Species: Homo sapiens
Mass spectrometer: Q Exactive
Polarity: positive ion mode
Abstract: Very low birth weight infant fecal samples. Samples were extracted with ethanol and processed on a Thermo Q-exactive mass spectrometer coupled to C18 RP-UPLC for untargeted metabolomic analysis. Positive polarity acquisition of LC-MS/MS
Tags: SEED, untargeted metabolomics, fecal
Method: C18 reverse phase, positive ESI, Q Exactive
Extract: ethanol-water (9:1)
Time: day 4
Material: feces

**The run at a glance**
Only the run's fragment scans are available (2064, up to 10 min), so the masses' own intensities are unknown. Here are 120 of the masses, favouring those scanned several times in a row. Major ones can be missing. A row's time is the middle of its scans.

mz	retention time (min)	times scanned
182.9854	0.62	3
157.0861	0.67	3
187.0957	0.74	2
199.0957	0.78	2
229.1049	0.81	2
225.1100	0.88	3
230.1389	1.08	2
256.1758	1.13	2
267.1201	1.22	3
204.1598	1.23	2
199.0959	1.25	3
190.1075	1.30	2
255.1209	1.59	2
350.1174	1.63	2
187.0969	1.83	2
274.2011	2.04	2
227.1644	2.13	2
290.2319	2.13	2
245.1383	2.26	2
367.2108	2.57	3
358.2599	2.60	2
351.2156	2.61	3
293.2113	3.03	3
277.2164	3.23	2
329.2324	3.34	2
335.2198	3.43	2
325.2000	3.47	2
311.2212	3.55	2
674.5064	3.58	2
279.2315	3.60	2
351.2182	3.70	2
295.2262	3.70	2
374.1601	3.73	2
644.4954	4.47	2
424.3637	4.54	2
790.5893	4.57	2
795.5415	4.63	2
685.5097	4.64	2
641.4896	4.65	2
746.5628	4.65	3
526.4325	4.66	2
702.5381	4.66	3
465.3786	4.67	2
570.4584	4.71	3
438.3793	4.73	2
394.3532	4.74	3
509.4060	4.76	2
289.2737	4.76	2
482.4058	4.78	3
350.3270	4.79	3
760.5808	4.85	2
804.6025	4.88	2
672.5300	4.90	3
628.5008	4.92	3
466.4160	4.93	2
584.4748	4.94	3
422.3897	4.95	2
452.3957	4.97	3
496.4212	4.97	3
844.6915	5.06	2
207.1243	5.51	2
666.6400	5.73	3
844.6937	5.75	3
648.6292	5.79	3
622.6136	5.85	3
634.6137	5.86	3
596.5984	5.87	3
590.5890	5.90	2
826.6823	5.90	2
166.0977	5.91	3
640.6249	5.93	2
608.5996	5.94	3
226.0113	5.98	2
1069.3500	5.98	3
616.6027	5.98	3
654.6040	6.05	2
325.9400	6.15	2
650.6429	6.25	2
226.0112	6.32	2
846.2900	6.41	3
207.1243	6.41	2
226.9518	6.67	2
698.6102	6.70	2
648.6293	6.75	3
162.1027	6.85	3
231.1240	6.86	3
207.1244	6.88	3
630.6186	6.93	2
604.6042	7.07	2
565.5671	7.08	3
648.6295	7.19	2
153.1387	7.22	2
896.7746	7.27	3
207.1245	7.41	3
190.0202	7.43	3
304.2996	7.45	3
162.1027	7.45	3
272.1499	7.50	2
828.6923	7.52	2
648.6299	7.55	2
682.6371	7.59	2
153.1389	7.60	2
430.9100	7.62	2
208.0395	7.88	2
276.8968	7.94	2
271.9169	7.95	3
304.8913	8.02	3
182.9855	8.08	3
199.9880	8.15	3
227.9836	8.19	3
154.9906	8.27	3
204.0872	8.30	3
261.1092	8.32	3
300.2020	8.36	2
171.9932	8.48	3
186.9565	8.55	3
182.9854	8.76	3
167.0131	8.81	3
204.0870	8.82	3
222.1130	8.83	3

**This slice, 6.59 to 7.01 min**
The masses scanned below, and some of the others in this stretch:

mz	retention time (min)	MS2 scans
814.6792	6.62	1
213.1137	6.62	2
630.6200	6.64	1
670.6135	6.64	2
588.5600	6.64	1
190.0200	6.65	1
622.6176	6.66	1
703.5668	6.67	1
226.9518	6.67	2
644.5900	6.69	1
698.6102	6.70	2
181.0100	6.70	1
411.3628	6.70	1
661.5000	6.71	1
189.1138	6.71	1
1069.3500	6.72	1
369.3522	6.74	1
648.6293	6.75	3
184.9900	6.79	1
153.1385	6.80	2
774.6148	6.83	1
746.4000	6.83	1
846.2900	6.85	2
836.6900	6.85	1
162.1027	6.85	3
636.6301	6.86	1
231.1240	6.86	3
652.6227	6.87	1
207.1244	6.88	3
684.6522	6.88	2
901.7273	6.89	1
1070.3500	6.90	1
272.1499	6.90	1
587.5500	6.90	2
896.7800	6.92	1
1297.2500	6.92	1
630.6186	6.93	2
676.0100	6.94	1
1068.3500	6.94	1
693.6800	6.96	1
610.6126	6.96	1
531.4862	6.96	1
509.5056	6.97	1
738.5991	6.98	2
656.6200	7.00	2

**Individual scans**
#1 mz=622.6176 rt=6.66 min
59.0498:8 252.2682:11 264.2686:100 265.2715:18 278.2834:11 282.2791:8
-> Likely formula C40H79NO3 ([M+H]+, ion C40H80NO3+). Class: Sphingolipids.
Assigned peaks: 282.2791: C18H36NO+; 278.2834: C19H36N+; 264.2686: C18H34N+; 252.2682: C17H34N+; 59.0498: C3H7O+

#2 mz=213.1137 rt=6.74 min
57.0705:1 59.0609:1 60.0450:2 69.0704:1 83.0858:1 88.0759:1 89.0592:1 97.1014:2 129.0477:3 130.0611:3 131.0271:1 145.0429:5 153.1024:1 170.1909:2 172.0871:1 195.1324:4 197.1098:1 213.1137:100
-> Best ion formula, uncertain: C12H13N4+. Another ion of the same compound would help confirm this.

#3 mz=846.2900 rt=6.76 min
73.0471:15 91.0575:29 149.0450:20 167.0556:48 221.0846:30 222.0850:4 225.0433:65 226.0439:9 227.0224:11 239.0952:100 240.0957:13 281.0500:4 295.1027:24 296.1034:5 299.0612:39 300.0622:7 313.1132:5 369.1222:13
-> Reads as siloxane background ion.

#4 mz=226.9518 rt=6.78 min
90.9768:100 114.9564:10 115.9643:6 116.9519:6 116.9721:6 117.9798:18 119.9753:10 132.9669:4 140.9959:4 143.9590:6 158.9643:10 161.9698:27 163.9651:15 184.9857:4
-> Reads as salt cluster ion.

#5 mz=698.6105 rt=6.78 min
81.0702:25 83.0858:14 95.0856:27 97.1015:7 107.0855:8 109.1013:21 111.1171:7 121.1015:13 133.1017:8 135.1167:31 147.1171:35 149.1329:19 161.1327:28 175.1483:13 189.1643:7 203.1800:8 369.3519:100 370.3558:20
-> Likely formula C45H76O4 ([M+NH4]+, ion C45H80NO4+).
Assigned peaks: 369.3519: C27H45+; 203.1800: C15H23+; 189.1643: C14H21+; 175.1483: C13H19+; 161.1327: C12H17+; 149.1329: C11H17+; 147.1171: C11H15+; 135.1167: C10H15+; 133.1017: C10H13+; 121.1015: C9H13+; 111.1171: C8H15+; 109.1013: C8H13+; 107.0855: C8H11+; 97.1015: C7H13+; 95.0856: C7H11+; 83.0858: C6H11+; 81.0702: C6H9+

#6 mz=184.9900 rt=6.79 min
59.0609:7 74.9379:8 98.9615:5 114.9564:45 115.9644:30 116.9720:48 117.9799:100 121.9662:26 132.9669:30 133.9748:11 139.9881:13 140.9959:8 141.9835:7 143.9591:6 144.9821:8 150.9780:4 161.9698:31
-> Reads as inorganic or metal-containing ion.

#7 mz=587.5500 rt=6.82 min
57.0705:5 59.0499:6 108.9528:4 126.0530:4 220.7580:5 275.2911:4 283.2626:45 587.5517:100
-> Reads as inorganic or metal-containing ion. This scan alone may not settle the call.

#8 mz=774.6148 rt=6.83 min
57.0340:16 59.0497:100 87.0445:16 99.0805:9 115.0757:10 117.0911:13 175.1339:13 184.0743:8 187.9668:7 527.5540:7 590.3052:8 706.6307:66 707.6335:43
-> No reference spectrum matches. Formula: undetermined. By mass alone: 87.0445 C4H7O2+, 59.0497 C3H7O+, 57.0340 C3H5O+.

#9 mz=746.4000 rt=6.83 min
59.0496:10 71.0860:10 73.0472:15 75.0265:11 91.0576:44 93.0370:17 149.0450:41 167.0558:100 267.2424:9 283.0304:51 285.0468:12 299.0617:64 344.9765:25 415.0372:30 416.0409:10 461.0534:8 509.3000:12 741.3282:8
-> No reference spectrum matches. Formula: undetermined. By mass alone: 71.0860 C5H11+, 59.0496 C3H7O+.

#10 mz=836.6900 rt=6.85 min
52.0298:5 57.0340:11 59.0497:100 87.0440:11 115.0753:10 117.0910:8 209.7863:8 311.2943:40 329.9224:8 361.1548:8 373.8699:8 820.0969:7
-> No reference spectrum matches. Formula: undetermined. By mass alone: 87.0440 C4H7O2+, 59.0497 C3H7O+, 57.0340 C3H5O+.

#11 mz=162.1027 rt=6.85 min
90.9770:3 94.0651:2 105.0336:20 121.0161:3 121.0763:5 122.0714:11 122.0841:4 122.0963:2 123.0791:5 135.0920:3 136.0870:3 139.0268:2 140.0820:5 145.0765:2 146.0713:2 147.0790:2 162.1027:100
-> Likely formula C9H11N3 ([M+H]+, ion C9H12N3+).
Assigned peaks: 162.1027: C9H12N3+ (precursor); 146.0713: C8H8N3+; 145.0765: C9H9N2+; 136.0870: C7H10N3+; 135.0920: C8H11N2+; 123.0791: C6H9N3+•; 122.0963: C8H12N+; 122.0841: C7H10N2+•; 122.0714: C6H8N3+; 121.0763: C7H9N2+; 94.0651: C6H8N+

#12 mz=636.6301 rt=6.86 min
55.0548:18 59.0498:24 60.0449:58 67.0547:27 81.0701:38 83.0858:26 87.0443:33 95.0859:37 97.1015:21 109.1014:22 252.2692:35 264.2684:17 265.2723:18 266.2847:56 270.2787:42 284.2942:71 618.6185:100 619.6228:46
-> [M+H]+ of Cer 41:1;O2, C41H81NO3.
Assigned peaks: 618.6185: C41H80NO2+; 284.2942: C18H38NO+; 270.2787: C17H36NO+; 266.2847: C18H36N+; 264.2684: C18H34N+; 252.2692: C17H34N+; 109.1014: C8H13+; 97.1015: C7H13+; 95.0859: C7H11+; 87.0443: C4H7O2+; 83.0858: C6H11+; 81.0701: C6H9+; 67.0547: C5H7+; 60.0449: C2H6NO+; 59.0498: C3H7O+; 55.0548: C4H7+

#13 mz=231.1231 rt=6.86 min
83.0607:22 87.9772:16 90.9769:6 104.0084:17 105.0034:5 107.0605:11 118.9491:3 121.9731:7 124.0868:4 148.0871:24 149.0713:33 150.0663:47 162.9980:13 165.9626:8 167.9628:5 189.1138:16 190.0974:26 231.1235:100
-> Composition C12H15N4O+; not identified further. This scan alone may not settle the call.
Assigned peaks: 231.1235: C12H15N4O+ (precursor); 190.0974: C10H12N3O+; 189.1138: C10H13N4+; 150.0663: C7H8N3O+; 149.0713: C8H9N2O+; 148.0871: C8H10N3+; 124.0868: C6H10N3+; 107.0605: C6H7N2+; 83.0607: C4H7N2+

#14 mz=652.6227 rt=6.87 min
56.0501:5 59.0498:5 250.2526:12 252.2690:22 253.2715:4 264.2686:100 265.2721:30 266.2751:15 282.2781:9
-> Likely formula C41H81NO4 ([M+H]+, ion C41H82NO4+). Class: Sphingolipids.
Assigned peaks: 282.2781: C18H36NO+; 264.2686: C18H34N+; 252.2690: C17H34N+; 250.2526: C17H32N+; 59.0498: C3H7O+; 56.0501: C3H6N+

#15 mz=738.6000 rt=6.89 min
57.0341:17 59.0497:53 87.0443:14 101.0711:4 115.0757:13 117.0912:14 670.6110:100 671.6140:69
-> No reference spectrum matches. Formula: undetermined. By mass alone: 87.0443 C4H7O2+, 59.0497 C3H7O+, 57.0341 C3H5O+.

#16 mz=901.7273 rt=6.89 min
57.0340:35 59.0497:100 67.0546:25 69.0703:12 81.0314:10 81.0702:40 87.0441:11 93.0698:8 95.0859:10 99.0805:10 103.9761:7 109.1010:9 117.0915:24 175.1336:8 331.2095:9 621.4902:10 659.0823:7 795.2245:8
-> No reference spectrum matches. Formula: undetermined. By mass alone: 117.0915 C6H13O2+, 109.1010 C8H13+, 95.0859 C7H11+, 93.0698 C7H9+, 87.0441 C4H7O2+, 81.0702 C6H9+, 69.0703 C5H9+, 67.0546 C5H7+, 59.0497 C3H7O+, 57.0340 C3H5O+.

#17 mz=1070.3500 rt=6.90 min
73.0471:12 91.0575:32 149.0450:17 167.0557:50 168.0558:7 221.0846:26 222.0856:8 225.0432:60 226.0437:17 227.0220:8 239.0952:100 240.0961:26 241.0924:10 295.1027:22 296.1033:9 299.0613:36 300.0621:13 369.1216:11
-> Reads as siloxane background ion.

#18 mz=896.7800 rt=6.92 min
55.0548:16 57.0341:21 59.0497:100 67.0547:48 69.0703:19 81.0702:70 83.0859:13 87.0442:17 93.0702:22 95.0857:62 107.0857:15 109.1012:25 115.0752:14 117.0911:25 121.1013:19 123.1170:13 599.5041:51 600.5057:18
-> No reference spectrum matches. Formula: undetermined. By mass alone: 123.1170 C9H15+, 121.1013 C9H13+, 109.1012 C8H13+, 107.0857 C8H11+, 95.0857 C7H11+, 93.0702 C7H9+, 87.0442 C4H7O2+, 83.0859 C6H11+, 81.0702 C6H9+, 69.0703 C5H9+, 67.0547 C5H7+, 59.0497 C3H7O+, 57.0341 C3H5O+, 55.0548 C4H7+.

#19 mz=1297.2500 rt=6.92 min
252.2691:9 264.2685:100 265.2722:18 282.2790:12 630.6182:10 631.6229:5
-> Best ion formula, uncertain: C84H163N2O6+. What was isolated is the M+1 isotope of that ion.

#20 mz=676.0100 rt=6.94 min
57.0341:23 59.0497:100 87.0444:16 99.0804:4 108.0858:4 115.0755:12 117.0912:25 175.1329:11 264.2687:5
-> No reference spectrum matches. Formula: undetermined. By mass alone: 87.0444 C4H7O2+, 59.0497 C3H7O+, 57.0341 C3H5O+.

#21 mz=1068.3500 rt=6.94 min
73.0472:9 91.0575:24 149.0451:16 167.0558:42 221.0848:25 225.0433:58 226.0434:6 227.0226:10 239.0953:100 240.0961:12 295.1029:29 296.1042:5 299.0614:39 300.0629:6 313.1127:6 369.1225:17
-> Reads as siloxane background ion.

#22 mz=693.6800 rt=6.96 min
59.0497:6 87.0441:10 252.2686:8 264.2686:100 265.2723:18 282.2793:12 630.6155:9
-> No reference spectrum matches. Formula: undetermined. By mass alone: 87.0441 C4H7O2+, 59.0497 C3H7O+.

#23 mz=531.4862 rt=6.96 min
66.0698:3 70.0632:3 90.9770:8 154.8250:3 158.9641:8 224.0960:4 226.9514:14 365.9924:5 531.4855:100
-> Composition C32H64N2NaO2+; not identified further. Another ion of the same compound would help confirm this.

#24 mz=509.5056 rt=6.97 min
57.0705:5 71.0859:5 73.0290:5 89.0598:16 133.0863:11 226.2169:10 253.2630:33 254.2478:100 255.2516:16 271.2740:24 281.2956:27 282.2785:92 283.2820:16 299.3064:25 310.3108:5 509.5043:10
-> Likely N-[2-(tetradecanoylamino)ethyl]hexadecanamide, CCCCCCCCCCCCCCCC(=O)NCCNC(=O)CCCCCCCCCCCCC or a close isomer (C32H64N2O2, [M+H]+).
Assigned peaks: 509.5043: C32H65N2O2+ (precursor); 310.3108: C20H40NO+; 299.3064: C18H39N2O+; 282.2785: C18H36NO+; 281.2956: C18H37N2+; 271.2740: C16H35N2O+; 254.2478: C16H32NO+; 253.2630: C16H33N2+; 226.2169: C14H28NO+; 73.0290: C3H5O2+; 71.0859: C5H11+; 57.0705: C4H9+

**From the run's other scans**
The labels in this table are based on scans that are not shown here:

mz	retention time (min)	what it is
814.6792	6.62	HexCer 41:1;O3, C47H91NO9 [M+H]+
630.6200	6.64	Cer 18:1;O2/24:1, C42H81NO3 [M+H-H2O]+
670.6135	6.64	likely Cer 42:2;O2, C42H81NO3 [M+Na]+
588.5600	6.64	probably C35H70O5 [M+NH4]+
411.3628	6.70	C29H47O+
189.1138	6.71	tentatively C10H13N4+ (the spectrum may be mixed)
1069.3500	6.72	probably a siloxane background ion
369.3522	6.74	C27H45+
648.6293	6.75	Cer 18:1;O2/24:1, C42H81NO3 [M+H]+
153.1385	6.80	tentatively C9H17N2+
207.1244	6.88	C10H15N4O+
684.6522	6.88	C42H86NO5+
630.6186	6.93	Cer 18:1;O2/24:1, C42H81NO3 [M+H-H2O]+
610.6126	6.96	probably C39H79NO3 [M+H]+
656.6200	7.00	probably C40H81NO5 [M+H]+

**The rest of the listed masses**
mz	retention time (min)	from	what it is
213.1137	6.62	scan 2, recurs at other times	tentatively C12H13N4+ (perhaps background, or a peak's tail)
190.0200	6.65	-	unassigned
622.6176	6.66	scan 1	probably C40H79NO3 [M+H]+
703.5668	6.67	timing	probably [M+Na]+ of the molecule that gives 698.6102 (C45H76O4)
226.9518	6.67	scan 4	probably a salt cluster ion
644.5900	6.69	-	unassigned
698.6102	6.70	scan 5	probably C45H76O4 [M+NH4]+
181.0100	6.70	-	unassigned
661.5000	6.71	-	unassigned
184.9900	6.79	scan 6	probably an inorganic or metal-containing ion
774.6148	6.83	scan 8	unassigned
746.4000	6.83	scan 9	unassigned
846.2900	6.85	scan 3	probably a siloxane background ion
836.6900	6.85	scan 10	unassigned
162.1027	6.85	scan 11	probably C9H11N3 [M+H]+
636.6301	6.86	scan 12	Cer 41:1;O2, C41H81NO3 [M+H]+
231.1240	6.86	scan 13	probably C12H15N4O+
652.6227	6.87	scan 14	probably C41H81NO4 [M+H]+
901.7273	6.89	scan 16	unassigned
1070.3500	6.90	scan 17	probably a siloxane background ion
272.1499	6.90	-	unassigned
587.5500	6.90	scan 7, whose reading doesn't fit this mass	unassigned
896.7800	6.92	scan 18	unassigned
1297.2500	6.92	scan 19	perhaps an isotope peak of C84H163N2O6+
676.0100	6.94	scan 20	unassigned
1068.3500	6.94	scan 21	probably a siloxane background ion
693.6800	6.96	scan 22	unassigned
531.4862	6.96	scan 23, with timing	probably [M+Na]+ of the molecule that gives 509.5056 (C32H64N2O2), usually a lab contaminant
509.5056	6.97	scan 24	likely N-[2-(tetradecanoylamino)ethyl]hexadecanamide or an isomer, C32H64N2O2 [M+H]+, usually a lab contaminant
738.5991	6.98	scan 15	unassigned

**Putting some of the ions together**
- At 6.70 min, 2 masses probably come from one molecule, C45H76O4: 698.6102 [M+NH4]+ and 703.5668 [M+Na]+.
- At 6.97 min, 2 masses probably come from one molecule, likely N-[2-(tetradecanoylamino)ethyl]hexadecanamide or an isomer (C32H64N2O2), usually a lab contaminant: 509.5056 [M+H]+ and 531.4862 [M+Na]+.